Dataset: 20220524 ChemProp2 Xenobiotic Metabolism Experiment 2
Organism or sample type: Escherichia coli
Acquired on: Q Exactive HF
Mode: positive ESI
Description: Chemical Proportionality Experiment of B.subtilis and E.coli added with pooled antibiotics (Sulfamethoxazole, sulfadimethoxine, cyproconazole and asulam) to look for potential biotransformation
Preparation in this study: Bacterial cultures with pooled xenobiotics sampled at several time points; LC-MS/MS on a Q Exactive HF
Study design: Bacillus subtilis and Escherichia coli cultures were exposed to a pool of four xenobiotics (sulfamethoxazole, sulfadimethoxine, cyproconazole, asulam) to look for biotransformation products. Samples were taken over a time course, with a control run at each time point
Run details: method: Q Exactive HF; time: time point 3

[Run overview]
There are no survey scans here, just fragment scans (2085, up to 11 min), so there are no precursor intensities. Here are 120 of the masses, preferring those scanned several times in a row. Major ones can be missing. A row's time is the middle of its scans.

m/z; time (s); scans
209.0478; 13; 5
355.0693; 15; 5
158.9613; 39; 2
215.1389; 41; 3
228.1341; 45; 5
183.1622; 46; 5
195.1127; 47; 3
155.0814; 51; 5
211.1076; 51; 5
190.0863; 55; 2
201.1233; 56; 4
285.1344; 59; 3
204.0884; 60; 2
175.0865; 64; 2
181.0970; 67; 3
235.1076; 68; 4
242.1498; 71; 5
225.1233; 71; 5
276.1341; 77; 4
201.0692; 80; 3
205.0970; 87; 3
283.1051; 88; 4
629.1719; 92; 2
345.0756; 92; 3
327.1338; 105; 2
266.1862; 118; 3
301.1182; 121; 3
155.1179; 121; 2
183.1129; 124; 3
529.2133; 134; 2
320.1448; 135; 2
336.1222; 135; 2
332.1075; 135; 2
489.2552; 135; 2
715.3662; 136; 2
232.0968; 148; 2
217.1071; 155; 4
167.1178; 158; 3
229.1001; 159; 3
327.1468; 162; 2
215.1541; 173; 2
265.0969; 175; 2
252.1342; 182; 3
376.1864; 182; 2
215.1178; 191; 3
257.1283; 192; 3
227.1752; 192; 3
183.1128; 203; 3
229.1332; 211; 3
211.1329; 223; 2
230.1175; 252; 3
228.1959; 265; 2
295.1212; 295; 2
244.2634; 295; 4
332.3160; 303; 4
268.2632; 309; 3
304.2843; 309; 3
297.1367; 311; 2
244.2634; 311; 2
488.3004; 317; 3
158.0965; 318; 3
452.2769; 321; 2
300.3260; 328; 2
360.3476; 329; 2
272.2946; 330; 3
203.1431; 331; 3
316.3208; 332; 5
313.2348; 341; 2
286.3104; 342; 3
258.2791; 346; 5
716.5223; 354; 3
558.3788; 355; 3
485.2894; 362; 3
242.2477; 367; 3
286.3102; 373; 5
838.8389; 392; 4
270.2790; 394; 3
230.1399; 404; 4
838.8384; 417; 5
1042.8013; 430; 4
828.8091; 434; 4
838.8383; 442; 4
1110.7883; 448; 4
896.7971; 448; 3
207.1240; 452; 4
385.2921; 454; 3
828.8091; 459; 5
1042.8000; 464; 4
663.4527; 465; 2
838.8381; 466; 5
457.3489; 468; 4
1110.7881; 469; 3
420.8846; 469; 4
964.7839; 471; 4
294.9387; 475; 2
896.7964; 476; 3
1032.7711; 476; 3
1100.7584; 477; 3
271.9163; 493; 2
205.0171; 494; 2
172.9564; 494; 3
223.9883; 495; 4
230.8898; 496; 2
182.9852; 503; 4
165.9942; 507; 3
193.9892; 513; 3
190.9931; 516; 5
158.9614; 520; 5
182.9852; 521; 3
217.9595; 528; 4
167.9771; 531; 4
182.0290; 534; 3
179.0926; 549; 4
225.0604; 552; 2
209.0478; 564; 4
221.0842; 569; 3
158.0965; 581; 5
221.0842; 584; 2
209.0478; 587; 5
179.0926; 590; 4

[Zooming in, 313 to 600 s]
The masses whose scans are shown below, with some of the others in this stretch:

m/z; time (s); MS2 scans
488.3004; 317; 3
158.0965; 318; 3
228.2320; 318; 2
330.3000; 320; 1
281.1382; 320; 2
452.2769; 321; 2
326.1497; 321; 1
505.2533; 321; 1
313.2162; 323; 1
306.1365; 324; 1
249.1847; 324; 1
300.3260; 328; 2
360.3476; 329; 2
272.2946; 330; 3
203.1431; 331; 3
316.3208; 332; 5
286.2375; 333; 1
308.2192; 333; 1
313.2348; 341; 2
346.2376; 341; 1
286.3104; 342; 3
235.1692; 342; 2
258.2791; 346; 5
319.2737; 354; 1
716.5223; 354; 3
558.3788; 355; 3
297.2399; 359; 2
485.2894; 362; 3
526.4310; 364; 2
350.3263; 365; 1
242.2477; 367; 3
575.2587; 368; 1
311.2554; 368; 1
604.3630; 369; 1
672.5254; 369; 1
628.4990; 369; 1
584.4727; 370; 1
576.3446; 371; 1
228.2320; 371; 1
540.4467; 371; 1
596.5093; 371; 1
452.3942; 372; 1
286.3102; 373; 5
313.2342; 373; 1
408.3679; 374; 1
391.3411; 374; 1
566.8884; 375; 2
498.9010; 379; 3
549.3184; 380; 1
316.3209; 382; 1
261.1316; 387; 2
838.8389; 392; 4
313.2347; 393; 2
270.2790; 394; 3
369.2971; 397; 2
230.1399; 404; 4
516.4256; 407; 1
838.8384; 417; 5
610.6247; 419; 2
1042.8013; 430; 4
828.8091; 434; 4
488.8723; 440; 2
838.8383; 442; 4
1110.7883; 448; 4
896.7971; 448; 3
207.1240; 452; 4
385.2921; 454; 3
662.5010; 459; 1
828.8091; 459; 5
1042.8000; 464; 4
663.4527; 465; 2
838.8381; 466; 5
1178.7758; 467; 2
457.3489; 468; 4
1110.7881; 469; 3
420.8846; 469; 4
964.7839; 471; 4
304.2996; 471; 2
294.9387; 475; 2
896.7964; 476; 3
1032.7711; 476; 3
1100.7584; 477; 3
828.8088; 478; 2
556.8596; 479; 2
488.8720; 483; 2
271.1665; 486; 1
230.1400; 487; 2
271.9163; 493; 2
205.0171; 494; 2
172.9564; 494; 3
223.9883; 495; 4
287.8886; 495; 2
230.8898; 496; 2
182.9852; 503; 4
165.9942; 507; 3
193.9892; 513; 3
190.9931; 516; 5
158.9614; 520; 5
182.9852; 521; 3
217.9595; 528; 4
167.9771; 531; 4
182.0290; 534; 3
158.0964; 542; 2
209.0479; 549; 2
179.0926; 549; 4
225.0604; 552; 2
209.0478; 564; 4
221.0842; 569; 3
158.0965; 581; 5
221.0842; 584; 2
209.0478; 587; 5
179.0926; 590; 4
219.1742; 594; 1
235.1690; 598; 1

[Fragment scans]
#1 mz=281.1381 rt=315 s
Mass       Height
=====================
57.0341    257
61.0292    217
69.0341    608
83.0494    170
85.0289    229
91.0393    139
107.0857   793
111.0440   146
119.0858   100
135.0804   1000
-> Ion formula C15H21O5+; adduct and structure open.
Structure candidates for C15H22O6 [M+H-H2O]+, most likely first: 0.27 Cc1ccc(C2OC(CO)C(O)C(C(O)CO)O2)cc1C | 0.09 Cc1ccc(C2OCC(O)C(C(O)C(O)CO)O2)cc1C | 0.07 Cc1ccc(C2OCC(O)C(C(O)C(O)CO)O2)c(C)c1 | 0.57 something else
Peak assignments: 57.0341 C3H5O+ | 61.0292 C2H5O2+ | 69.0341 C4H5O+ | 83.0494 C5H7O+ (loss of C10H14O4) | 85.0289 C4H5O2+ (loss of C11H16O3) | 91.0393 C3H7O3+ (loss of C12H14O2) | 107.0857 C8H11+ (loss of C7H10O5) | 111.0440 C6H7O2+ (loss of C9H14O3) | 119.0858 C9H11+ (loss of C6H10O5) | 135.0804 C9H11O+ (loss of C6H10O4)

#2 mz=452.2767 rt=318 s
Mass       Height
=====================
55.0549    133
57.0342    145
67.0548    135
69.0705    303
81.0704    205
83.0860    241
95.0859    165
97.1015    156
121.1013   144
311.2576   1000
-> Fragments are those of a lysophosphatidylethanolamine. Mass fits LPE 16:1, C21H42NO7P, as [M+H]+.
Peak assignments: 55.0549 C4H7+ | 57.0342 C3H5O+ | 67.0548 C5H7+ | 69.0705 C5H9+ | 81.0704 C6H9+ | 83.0860 C6H11+ | 95.0859 C7H11+ | 97.1015 C7H13+ | 121.1013 C9H13+ | 311.2576 C19H35O3+ (loss of C2H8NO4P)

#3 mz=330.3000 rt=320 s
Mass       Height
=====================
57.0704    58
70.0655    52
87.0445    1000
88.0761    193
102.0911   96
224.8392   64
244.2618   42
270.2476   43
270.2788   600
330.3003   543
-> Ion formula C19H40NO3+; adduct and structure open.
Structure candidates for C19H39NO3 [M+H]+, most likely first: 0.14 CCCCCCCCCCCCCN(CCO)CCOC(C)=O (in silico) | 0.86 something else
Peak assignments: 57.0704 C4H9+ | 70.0655 C4H8N+ | 87.0445 C4H7O2+ | 88.0761 C4H10NO+ | 102.0911 C5H12NO+ | 270.2788 C17H36NO+ (loss of C2H4O2) | 330.3003 C19H40NO3+ precursor

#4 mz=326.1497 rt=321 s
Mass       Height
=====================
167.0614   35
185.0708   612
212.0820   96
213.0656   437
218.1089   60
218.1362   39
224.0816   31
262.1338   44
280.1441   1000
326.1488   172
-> Ion C18H20N3O3+, likely [M+H]+ of C18H19N3O3; structure open.
Structure candidates for C18H19N3O3 [M+H]+, most likely first: 0.05 CCC(C)C(NC(=O)c1cc2c(cn1)[nH]c1ccccc12)C(=O)O | 0.04 CC(C)CC(NC(=O)c1nccc2c1[nH]c1ccccc12)C(=O)O (in silico) | 0.03 CC(C)CC(NC(=O)c1cc2c(cn1)[nH]c1ccccc12)C(=O)O | 0.88 something else
Peak assignments: 185.0708 C11H9N2O+ (loss of C7H11NO2) | 212.0820 C12H10N3O+ (loss of C6H10O2) | 213.0656 C12H9N2O2+ (loss of C6H11NO) | 262.1338 C17H16N3+ (loss of CH2O2 + H2O) | 280.1441 C17H18N3O+ (loss of CH2O2) | 326.1488 C18H20N3O3+ precursor

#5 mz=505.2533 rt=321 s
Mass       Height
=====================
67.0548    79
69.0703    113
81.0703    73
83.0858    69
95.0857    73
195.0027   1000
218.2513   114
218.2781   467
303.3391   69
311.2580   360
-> Ion C22H43NaO9P+, likely [M+Na]+ of C22H43O9P; structure open. Likely class: Glycerophospholipids.
Peak assignments: 67.0548 C5H7+ | 69.0703 C5H9+ | 81.0703 C6H9+ | 83.0858 C6H11+ | 95.0857 C7H11+ | 195.0027 C3H9NaO6P+ | 311.2580 C19H35O3+ (loss of C3H8NaO6P)

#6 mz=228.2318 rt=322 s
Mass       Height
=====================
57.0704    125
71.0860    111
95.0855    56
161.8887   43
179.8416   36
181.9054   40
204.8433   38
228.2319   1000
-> Ion formula C14H30NO+; adduct and structure open.
Peak assignments: 57.0704 C4H9+ (loss of C10H21NO) | 71.0860 C5H11+ (loss of C9H19NO) | 95.0855 C7H11+ | 228.2319 C14H30NO+ precursor

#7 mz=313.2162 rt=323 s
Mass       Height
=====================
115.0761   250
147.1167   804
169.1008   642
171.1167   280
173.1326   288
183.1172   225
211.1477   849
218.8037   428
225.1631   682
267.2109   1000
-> Ion formula C21H29O2+; adduct and structure open. Likely class: Prenol lipids.
Peak assignments: 115.0761 C6H11O2+ (loss of C15H18) | 147.1167 C11H15+ (loss of C10H14O2) | 169.1008 C13H13+ (loss of C8H16O2) | 171.1167 C13H15+ (loss of C8H14O2) | 173.1326 C13H17+ (loss of C8H12O2) | 183.1172 C14H15+ (loss of C7H14O2) | 211.1477 C16H19+ (loss of C5H10O2) | 225.1631 C17H21+ (loss of C4H8O2) | 267.2109 C20H27+ (loss of CH2O2)

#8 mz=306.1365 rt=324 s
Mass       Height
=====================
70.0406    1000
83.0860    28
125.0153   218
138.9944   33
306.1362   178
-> Ion C16H21ClN3O+, likely [M+H]+ of C16H20ClN3O; structure open. Likely class: Benzene and substituted derivatives.
Structure candidates for C16H20ClN3O [M+H]+, most likely first: 0.20 CC(C)(C1CC1)C(O)(Cn1cncn1)c1ccc(Cl)cc1 | 0.80 something else
Peak assignments: 125.0153 C7H6Cl+ (loss of C9H15N3O) | 306.1362 C16H21ClN3O+ precursor

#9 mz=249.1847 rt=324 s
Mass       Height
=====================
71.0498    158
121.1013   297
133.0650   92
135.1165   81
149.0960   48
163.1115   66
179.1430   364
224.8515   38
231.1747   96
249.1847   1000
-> Ion C16H25O2+, likely [M+H]+ of C16H24O2; structure open.
Peak assignments: 71.0498 C4H7O+ (loss of C12H18O) | 121.1013 C9H13+ (loss of C7H12O2) | 133.0650 C9H9O+ (loss of C7H16O) | 135.1165 C10H15+ (loss of C6H10O2) | 149.0960 C10H13O+ (loss of C6H12O) | 163.1115 C11H15O+ (loss of C5H10O) | 179.1430 C12H19O+ (loss of C4H6O) | 231.1747 C16H23O+ (loss of H2O) | 249.1847 C16H25O2+ precursor

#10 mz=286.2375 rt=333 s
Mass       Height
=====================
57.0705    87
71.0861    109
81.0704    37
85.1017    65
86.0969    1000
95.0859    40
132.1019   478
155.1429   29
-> [M+H]+ of C16H31NO3; a weak lead is 2-(decanoylamino)hexanoic acid, CCCCCCCCCC(=O)NC(CCCC)C(=O)O or something close to it. Likely class: Carboxylic acids and derivatives.
Peak assignments: 57.0705 C4H9+ | 71.0861 C5H11+ | 85.1017 C6H13+ | 86.0969 C5H12N+ | 95.0859 C7H11+ (loss of C9H21NO3) | 132.1019 C6H14NO2+ (loss of C10H18O)

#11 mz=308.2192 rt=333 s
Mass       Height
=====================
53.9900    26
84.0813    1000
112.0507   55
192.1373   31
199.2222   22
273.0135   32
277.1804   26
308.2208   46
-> Comes out with scan 10, and together they fit one molecule, C16H31NO3, as [M+H]+ there and [M+Na]+ here. [M+Na]+ of C16H31NO3; a weak lead is 2-(decanoylamino)hexanoic acid, CCCCCCCCCC(=O)NC(CCCC)C(=O)O or something close to it. Likely class: Carboxylic acids and derivatives. This ion alone may not settle the call.
Peak assignments: 84.0813 C5H10N+ | 308.2208 C16H31NNaO3+ precursor

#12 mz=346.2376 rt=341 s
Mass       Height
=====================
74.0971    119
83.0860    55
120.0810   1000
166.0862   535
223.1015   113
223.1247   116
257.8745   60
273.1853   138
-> Ion C21H32NO3+, likely [M+H]+ of C21H31NO3; structure open. Likely class: Carboxylic acids and derivatives.
Peak assignments: 74.0971 C4H12N+ | 83.0860 C6H11+ | 120.0810 C8H10N+ | 166.0862 C9H12NO2+ (loss of C12H20O) | 273.1853 C18H25O2+ (loss of C3H7NO)

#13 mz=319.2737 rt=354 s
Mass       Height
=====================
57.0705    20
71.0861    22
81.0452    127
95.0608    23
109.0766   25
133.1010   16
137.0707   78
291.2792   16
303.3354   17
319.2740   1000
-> Tentative composition C20H35N2O+. This scan alone may not settle the call.
Structure candidates for C20H34N2O [M+H]+, most likely first: 0.11 1-pyrimidin-4-ylhexadecan-1-one, CCCCCCCCCCCCCCCC(=O)c1ccncn1 | 0.04 N-pyridin-4-ylpentadecanamide, CCCCCCCCCCCCCCC(=O)Nc1ccncc1 | 0.03 N-(3-aminophenyl)tetradecanamide, CCCCCCCCCCCCCC(=O)Nc1cccc(N)c1 | 0.82 something else
Peak assignments: 57.0705 C4H9+ | 71.0861 C5H11+ | 81.0452 C4H5N2+ | 95.0608 C5H7N2+ | 109.0766 C6H9N2+ | 133.1010 C10H13+ (loss of C10H22N2O) | 137.0707 C7H9N2O+ (loss of C13H26) | 291.2792 C19H35N2+ (loss of CO) | 319.2740 C20H35N2O+ precursor

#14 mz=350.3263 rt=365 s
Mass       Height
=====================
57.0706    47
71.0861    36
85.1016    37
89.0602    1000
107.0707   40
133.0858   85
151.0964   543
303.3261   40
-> [M+NH4]+ of C19H40O4; a weak lead is 2-[2-(2-tridecoxyethoxy)ethoxy]ethanol, CCCCCCCCCCCCCOCCOCCOCCO or something close to it. Likely class: Organooxygen compounds.
Peak assignments: 57.0706 C4H9+ | 151.0964 C6H15O4+ (loss of C13H29N)

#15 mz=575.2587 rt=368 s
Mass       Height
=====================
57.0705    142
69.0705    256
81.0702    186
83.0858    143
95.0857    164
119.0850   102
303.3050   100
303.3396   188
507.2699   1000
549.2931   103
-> By mass alone: 95.0857 C7H11+, 83.0858 C6H11+, 81.0702 C6H9+, 69.0705 C5H9+. Tentative formulas, best first: C29H39N2O10+ 0.08. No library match.

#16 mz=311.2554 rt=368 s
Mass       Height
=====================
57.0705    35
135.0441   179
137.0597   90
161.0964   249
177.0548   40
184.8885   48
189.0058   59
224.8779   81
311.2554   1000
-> Tentative composition C17H36NaO3+. This ion alone may not settle the call.

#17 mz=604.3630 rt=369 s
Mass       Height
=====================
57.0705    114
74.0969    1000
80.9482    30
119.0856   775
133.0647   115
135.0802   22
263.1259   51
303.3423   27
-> Tentative formulas, best first: C37H50NO6+ 0.71. Assuming C37H50NO6+: fragments: 133.0647 C9H9O+, 119.0856 C9H11+, 74.0969 C4H12N+, 57.0705 C4H9+. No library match.

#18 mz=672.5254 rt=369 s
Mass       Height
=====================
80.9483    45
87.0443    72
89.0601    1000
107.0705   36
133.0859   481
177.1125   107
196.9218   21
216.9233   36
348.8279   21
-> Ion C34H74NO11+, likely [M+NH4]+ of C34H70O11; structure open. Likely class: Organooxygen compounds.
Structure candidates for C34H70O11 [M+NH4]+, most likely first: 0.28 CCCCCCCCCCCCCCOCCOCCOCCOCCOCCOCCOCCOCCOCCOCCO | 0.05 CCCCCCCCCCCCC(C)OCCOCCOCCOCCOCCOCCOCCOCCOCCOCCO (in silico) | 0.67 something else
Peak assignments: 87.0443 C4H7O2+ | 89.0601 C4H9O2+ | 133.0859 C6H13O3+ | 177.1125 C8H17O4+

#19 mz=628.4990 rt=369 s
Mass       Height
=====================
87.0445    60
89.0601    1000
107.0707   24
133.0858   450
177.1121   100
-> [M+NH4]+ of C32H66O10; a weak lead is CCCCCCCCCCCCCCOCCOCCOCCOCCOCCOCCOCCOCCOCCO or something close to it. Likely class: Organooxygen compounds.
Peak assignments: 87.0445 C4H7O2+ | 89.0601 C4H9O2+ | 133.0858 C6H13O3+ | 177.1121 C8H17O4+

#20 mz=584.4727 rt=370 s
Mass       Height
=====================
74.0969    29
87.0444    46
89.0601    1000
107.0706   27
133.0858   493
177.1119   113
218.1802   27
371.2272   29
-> [M+NH4]+ of C30H62O9; a weak lead is CCCCCCCCCCCCCCOCCOCCOCCOCCOCCOCCOCCOCCO or something close to it. Likely class: Organooxygen compounds.
Peak assignments: 87.0444 C4H7O2+ | 89.0601 C4H9O2+ | 133.0858 C6H13O3+ | 177.1119 C8H17O4+

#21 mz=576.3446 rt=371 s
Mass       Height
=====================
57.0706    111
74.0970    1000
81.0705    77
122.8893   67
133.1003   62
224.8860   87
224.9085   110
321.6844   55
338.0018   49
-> By mass alone: 81.0705 C6H9+, 74.0970 C4H12N+. Tentative formulas, best first: C32H51NO6P+ 0.30. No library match.

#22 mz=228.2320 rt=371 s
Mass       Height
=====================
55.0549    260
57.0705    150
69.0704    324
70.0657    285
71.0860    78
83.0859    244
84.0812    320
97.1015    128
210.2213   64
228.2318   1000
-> Ion C14H30NO+, likely [M+H]+ of C14H29NO; structure open.
Peak assignments: 55.0549 C4H7+ (loss of C10H23NO) | 57.0705 C4H9+ (loss of C10H21NO) | 69.0704 C5H9+ (loss of C9H21NO) | 70.0657 C4H8N+ (loss of C10H22O) | 71.0860 C5H11+ (loss of C9H19NO) | 83.0859 C6H11+ (loss of C8H19NO) | 84.0812 C5H10N+ (loss of C9H20O) | 97.1015 C7H13+ (loss of C7H17NO) | 210.2213 C14H28N+ (loss of H2O) | 228.2318 C14H30NO+ precursor

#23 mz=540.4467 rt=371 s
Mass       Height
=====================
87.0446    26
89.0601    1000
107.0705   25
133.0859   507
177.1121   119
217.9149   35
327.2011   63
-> [M+NH4]+ of C28H58O8; a weak lead is CCCCCCCCCCCCCCOCCOCCOCCOCCOCCOCCOCCO or something close to it. Likely class: Organooxygen compounds.
Peak assignments: 327.2011 C14H31O8+

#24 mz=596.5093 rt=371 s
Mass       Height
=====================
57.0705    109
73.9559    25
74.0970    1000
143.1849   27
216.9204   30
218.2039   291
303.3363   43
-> By mass alone: 74.0970 C4H12N+, 57.0705 C4H9+. No confident formula. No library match.

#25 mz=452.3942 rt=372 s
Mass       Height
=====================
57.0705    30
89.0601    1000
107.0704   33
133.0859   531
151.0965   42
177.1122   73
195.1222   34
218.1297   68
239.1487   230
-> [M+NH4]+ of C24H50O6; probably CCCCCCCCCCCCCCOCCOCCOCCOCCOCCO or a near isomer. Likely class: Organooxygen compounds.
Peak assignments: 151.0965 C6H15O4+ | 239.1487 C10H23O6+

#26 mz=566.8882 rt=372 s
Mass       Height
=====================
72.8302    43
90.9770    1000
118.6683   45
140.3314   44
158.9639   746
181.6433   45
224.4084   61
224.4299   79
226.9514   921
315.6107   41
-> Reads as salt cluster ion.

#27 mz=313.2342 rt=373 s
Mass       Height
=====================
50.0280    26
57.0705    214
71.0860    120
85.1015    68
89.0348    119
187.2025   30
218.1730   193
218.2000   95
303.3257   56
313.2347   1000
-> Ion C16H34NaO4+, likely [M+Na]+ of C16H34O4; structure open. Likely class: Organooxygen compounds. This ion alone may not settle the call.
Peak assignments: 57.0705 C4H9+ | 71.0860 C5H11+ | 85.1015 C6H13+ | 313.2347 C16H34NaO4+ precursor

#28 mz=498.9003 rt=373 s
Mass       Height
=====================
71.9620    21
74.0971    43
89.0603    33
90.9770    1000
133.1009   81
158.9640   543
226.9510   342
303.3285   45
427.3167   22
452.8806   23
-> Reads as salt cluster ion.

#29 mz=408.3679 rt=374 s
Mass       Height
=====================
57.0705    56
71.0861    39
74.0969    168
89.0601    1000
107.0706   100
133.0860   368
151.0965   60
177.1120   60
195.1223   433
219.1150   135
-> [M+NH4]+ of C22H46O5; a weak lead is 2-[2-[2-(2-tetradecoxyethoxy)ethoxy]ethoxy]ethanol, CCCCCCCCCCCCCCOCCOCCOCCOCCO or something close to it. Likely class: Organooxygen compounds.
Peak assignments: 57.0705 C4H9+ | 107.0706 C4H11O3+ | 151.0965 C6H15O4+ | 195.1223 C8H19O5+

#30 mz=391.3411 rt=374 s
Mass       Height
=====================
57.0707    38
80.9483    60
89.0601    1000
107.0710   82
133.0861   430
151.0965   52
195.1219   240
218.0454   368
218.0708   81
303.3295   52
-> Elutes with scan 29, and together they fit one molecule, C22H46O5, as [M+NH4]+ there and [M+H]+ here. [M+H]+ of C22H46O5; probably 2-[2-[2-(2-tetradecoxyethoxy)ethoxy]ethoxy]ethanol, CCCCCCCCCCCCCCOCCOCCOCCOCCO or a near isomer. Likely class: Organooxygen compounds.
Peak assignments: 107.0710 C4H11O3+ | 151.0965 C6H15O4+ | 195.1219 C8H19O5+ (loss of C14H28)

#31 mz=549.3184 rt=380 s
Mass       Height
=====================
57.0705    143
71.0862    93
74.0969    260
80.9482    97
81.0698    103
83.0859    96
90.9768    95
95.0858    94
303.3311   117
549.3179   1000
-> By mass alone: 95.0858 C7H11+, 83.0859 C6H11+, 81.0698 C6H9+, 74.0969 C4H12N+. No confident formula. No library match.

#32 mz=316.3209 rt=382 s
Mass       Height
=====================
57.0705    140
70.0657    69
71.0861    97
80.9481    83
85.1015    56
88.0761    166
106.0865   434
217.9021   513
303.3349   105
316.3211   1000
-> Ion formula C19H42NO2+; adduct and structure open.
Peak assignments: 57.0705 C4H9+ | 71.0861 C5H11+ | 85.1015 C6H13+ | 316.3211 C19H42NO2+ precursor

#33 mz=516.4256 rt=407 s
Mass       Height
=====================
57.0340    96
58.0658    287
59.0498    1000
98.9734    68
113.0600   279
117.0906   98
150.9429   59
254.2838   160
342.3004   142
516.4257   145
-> By mass alone: 117.0906 C6H13O2+, 113.0600 C6H9O2+, 57.0340 C3H5O+. No confident formula. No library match.

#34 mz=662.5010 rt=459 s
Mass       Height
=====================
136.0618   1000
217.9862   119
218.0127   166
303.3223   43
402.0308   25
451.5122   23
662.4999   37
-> Tentative composition C40H64N5O3+.
Structure candidates for C40H63N5O3 [M+H]+, most likely first: 0.31 adenosylhopane, CC(CCC1OC(n2cnc3c(N)ncnc32)C(O)C1O)C1CCC2(C)C1CCC1(C)C2CCC2C3(C)CCCC(C)(C)C3CCC21C | 0.06 CC(CCC1OC(n2cnc3c(N)ncnc32)C(O)C1O)C1CC2CCC3(C)C(CCC4C5(C)CCCC(C)(C)C5CCC43C)C2(C)C1 | 0.63 something else
Peak assignments: 136.0618 C5H6N5+ | 662.4999 C40H64N5O3+ precursor

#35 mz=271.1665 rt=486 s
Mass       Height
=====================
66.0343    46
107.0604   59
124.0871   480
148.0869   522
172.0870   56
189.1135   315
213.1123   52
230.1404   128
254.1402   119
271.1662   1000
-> Tentative composition C14H19N6+.
Peak assignments: 66.0343 C4H4N+ | 107.0604 C6H7N2+ (loss of C8H12N4) | 124.0871 C6H10N3+ (loss of C8H9N3) | 148.0869 C8H10N3+ (loss of C6H9N3) | 172.0870 C10H10N3+ (loss of C4H9N3) | 189.1135 C10H13N4+ (loss of C4H6N2) | 230.1404 C12H16N5+ (loss of C2H3N) | 254.1402 C14H16N5+ (loss of NH3) | 271.1662 C14H19N6+ precursor

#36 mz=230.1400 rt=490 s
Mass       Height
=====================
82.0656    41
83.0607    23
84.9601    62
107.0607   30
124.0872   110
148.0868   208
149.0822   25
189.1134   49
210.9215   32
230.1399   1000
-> Tentative composition C12H16N5+.
Peak assignments: 82.0656 C5H8N+ (loss of C7H8N4) | 83.0607 C4H7N2+ (loss of C8H9N3) | 107.0607 C6H7N2+ (loss of C6H9N3) | 124.0872 C6H10N3+ (loss of C6H6N2) | 148.0868 C8H10N3+ (loss of C4H6N2) | 149.0822 C7H9N4+ (loss of C5H7N) | 189.1134 C10H13N4+ (loss of C2H3N) | 230.1399 C12H16N5+ precursor

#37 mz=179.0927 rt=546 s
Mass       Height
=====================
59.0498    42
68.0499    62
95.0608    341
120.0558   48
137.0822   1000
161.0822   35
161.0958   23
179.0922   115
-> Ion formula C8H11N4O+; adduct and structure open.
Peak assignments: 59.0498 C3H7O+ (loss of C5H4N4) | 68.0499 C4H6N+ (loss of C4H5N3O) | 95.0608 C5H7N2+ (loss of C3H4N2O) | 120.0558 C6H6N3+ (loss of C2H5NO) | 137.0822 C6H9N4+ (loss of C2H2O) | 179.0922 C8H11N4O+ precursor

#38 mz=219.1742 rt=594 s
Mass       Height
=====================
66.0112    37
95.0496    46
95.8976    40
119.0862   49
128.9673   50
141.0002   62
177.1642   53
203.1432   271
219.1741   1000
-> Ion formula C15H23O+; adduct and structure open.
Structure candidates for C15H22O [M+H]+, most likely first: 0.09 C=C(C)C1CCC2(C)CC(=O)C=C(C)C2C1 | 0.05 2-[1-methyl-2,4-bis(prop-1-en-2-yl)cyclohexyl]ethenone, C=C(C)C1CCC(C)(C=C=O)C(C(=C)C)C1 | 0.86 something else
Peak assignments: 95.0496 C6H7O+ (loss of C9H16) | 119.0862 C9H11+ (loss of C6H12O) | 177.1642 C13H21+ (loss of C2H2O) | 203.1432 C14H19O+ (loss of CH4) | 219.1741 C15H23O+ precursor

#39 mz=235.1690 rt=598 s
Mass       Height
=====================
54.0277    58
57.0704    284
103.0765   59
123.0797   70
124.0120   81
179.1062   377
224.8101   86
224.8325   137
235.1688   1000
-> Ion C15H23O2+, likely [M+H]+ of C15H22O2; structure open.
Structure candidates for C15H22O2 [M+H]+, most likely first: 0.49 3,5-Ditert-butyl-4-hydroxybenzaldehyde, CC(C)(C)c1cc(C=O)cc(C(C)(C)C)c1O | 0.14 3,5-Di-tert-butylsalicylaldehyde, CC(C)(C)c1cc(C=O)c(O)c(C(C)(C)C)c1 | 0.03 6-tert-butyl-2,2-dimethyl-3,4-dihydrochromen-7-ol, CC1(C)CCc2cc(C(C)(C)C)c(O)cc2O1 | 0.34 something else
Peak assignments: 57.0704 C4H9+ (loss of C11H14O2) | 123.0797 C8H11O+ (loss of C7H12O) | 179.1062 C11H15O2+ (loss of C4H8) | 235.1688 C15H23O2+ precursor

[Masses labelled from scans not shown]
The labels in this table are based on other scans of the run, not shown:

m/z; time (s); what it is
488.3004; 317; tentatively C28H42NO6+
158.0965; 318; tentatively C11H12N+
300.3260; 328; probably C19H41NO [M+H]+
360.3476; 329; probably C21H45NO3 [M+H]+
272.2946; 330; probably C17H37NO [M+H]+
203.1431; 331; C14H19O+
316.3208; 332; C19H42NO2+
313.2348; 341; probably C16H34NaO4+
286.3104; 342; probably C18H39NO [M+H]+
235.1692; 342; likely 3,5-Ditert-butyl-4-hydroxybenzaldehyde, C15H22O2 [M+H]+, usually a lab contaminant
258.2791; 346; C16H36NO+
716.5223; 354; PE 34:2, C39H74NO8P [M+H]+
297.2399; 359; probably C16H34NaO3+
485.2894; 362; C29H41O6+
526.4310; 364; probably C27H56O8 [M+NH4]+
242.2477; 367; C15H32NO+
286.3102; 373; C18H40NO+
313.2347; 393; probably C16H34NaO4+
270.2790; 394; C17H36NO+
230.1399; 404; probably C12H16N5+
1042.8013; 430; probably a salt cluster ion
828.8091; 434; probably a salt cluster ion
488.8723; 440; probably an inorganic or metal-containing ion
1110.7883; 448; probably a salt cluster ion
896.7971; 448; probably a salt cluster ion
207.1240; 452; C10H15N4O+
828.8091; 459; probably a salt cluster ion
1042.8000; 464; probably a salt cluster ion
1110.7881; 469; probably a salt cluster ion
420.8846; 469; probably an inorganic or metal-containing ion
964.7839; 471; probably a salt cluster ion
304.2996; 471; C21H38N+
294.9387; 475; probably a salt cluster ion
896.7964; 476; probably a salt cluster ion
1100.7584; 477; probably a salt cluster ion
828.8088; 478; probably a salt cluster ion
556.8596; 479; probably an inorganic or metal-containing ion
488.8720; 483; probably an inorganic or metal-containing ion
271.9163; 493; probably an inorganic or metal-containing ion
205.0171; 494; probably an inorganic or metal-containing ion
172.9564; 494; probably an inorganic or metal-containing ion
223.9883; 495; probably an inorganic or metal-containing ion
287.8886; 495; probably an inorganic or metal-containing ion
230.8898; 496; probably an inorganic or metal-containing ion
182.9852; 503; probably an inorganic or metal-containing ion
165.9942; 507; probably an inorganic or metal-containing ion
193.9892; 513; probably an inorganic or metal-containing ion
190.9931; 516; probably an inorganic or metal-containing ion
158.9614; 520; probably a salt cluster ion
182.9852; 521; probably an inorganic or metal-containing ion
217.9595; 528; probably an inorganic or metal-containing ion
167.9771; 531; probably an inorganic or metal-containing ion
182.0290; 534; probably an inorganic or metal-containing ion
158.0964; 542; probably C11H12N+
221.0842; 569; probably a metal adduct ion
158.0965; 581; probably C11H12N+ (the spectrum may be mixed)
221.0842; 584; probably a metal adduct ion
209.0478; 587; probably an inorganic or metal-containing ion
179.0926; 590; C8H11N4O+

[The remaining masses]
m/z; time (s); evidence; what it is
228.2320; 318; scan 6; C14H30NO+
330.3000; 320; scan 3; C19H40NO3+
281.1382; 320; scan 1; C15H21O5+
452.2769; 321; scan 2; LPE 16:1, C21H42NO7P [M+H]+
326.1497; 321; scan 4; probably C18H19N3O3 [M+H]+
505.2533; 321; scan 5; probably C22H43O9P [M+Na]+
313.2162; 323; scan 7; C21H29O2+
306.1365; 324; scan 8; probably C16H20ClN3O [M+H]+
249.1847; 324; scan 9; probably C16H24O2 [M+H]+
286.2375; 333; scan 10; tentatively 2-(decanoylamino)hexanoic acid or an isomer, C16H31NO3 [M+H]+
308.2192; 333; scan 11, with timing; probably [M+Na]+ of the molecule that gives 286.2375 (tentatively 2-(decanoylamino)hexanoic acid or an isomer)
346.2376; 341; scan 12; probably C21H31NO3 [M+H]+
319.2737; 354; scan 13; tentatively C20H35N2O+
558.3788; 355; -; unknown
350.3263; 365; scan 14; tentatively 2-[2-(2-tridecoxyethoxy)ethoxy]ethanol or an isomer, C19H40O4 [M+NH4]+, usually a lab contaminant
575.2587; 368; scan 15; unknown
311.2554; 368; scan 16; tentatively C17H36NaO3+
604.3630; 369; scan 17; unknown
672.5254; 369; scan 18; probably C34H70O11 [M+NH4]+, in a PEG-type series, so probably a contaminant
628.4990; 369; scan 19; tentatively CCCCCCCCCCCCCCOCCOCCOCCOCCOCCOCCOCCOCCOCCO or an isomer, C32H66O10 [M+NH4]+, usually a lab contaminant
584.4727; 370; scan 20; tentatively CCCCCCCCCCCCCCOCCOCCOCCOCCOCCOCCOCCOCCO or an isomer, C30H62O9 [M+NH4]+, usually a lab contaminant
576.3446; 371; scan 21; unknown
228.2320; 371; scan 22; probably C14H29NO [M+H]+
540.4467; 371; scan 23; tentatively CCCCCCCCCCCCCCOCCOCCOCCOCCOCCOCCOCCO or an isomer, C28H58O8 [M+NH4]+, usually a lab contaminant
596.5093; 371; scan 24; unknown
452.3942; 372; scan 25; likely CCCCCCCCCCCCCCOCCOCCOCCOCCOCCO or an isomer, C24H50O6 [M+NH4]+, usually a lab contaminant
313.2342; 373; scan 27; probably C16H34O4 [M+Na]+
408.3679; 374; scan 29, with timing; probably [M+NH4]+ of the molecule that gives 391.3411 (C22H46O5), usually a lab contaminant
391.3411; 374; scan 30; likely 2-[2-[2-(2-tetradecoxyethoxy)ethoxy]ethoxy]ethanol or an isomer, C22H46O5 [M+H]+, usually a lab contaminant
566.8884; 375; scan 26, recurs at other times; probably a salt cluster ion (perhaps background, or a peak's tail)
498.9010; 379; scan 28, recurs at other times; probably a salt cluster ion (perhaps background, or a peak's tail)
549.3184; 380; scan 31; unknown
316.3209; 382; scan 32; C19H42NO2+
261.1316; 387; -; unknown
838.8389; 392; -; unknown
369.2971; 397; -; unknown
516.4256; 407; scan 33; unknown
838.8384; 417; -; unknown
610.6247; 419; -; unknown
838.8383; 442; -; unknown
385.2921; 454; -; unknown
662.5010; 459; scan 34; tentatively C40H64N5O3+
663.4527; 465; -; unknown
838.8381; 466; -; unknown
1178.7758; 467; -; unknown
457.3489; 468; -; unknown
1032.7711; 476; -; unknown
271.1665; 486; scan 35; tentatively C14H19N6+
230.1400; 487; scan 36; tentatively C12H16N5+
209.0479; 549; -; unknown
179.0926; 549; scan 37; C8H11N4O+
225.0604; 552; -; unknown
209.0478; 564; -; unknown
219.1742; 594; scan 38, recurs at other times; C15H23O+ (perhaps background, or a peak's tail)
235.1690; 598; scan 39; probably C15H22O2 [M+H]+

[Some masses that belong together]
- At 333 s, 2 masses probably come from one molecule, tentatively 2-(decanoylamino)hexanoic acid or an isomer (C16H31NO3): 286.2375 [M+H]+ and 308.2192 [M+Na]+.
- At 374 s, 2 masses probably come from one molecule, likely 2-[2-[2-(2-tetradecoxyethoxy)ethoxy]ethoxy]ethanol or an isomer (C22H46O5), usually a lab contaminant: 391.3411 [M+H]+ and 408.3679 [M+NH4]+.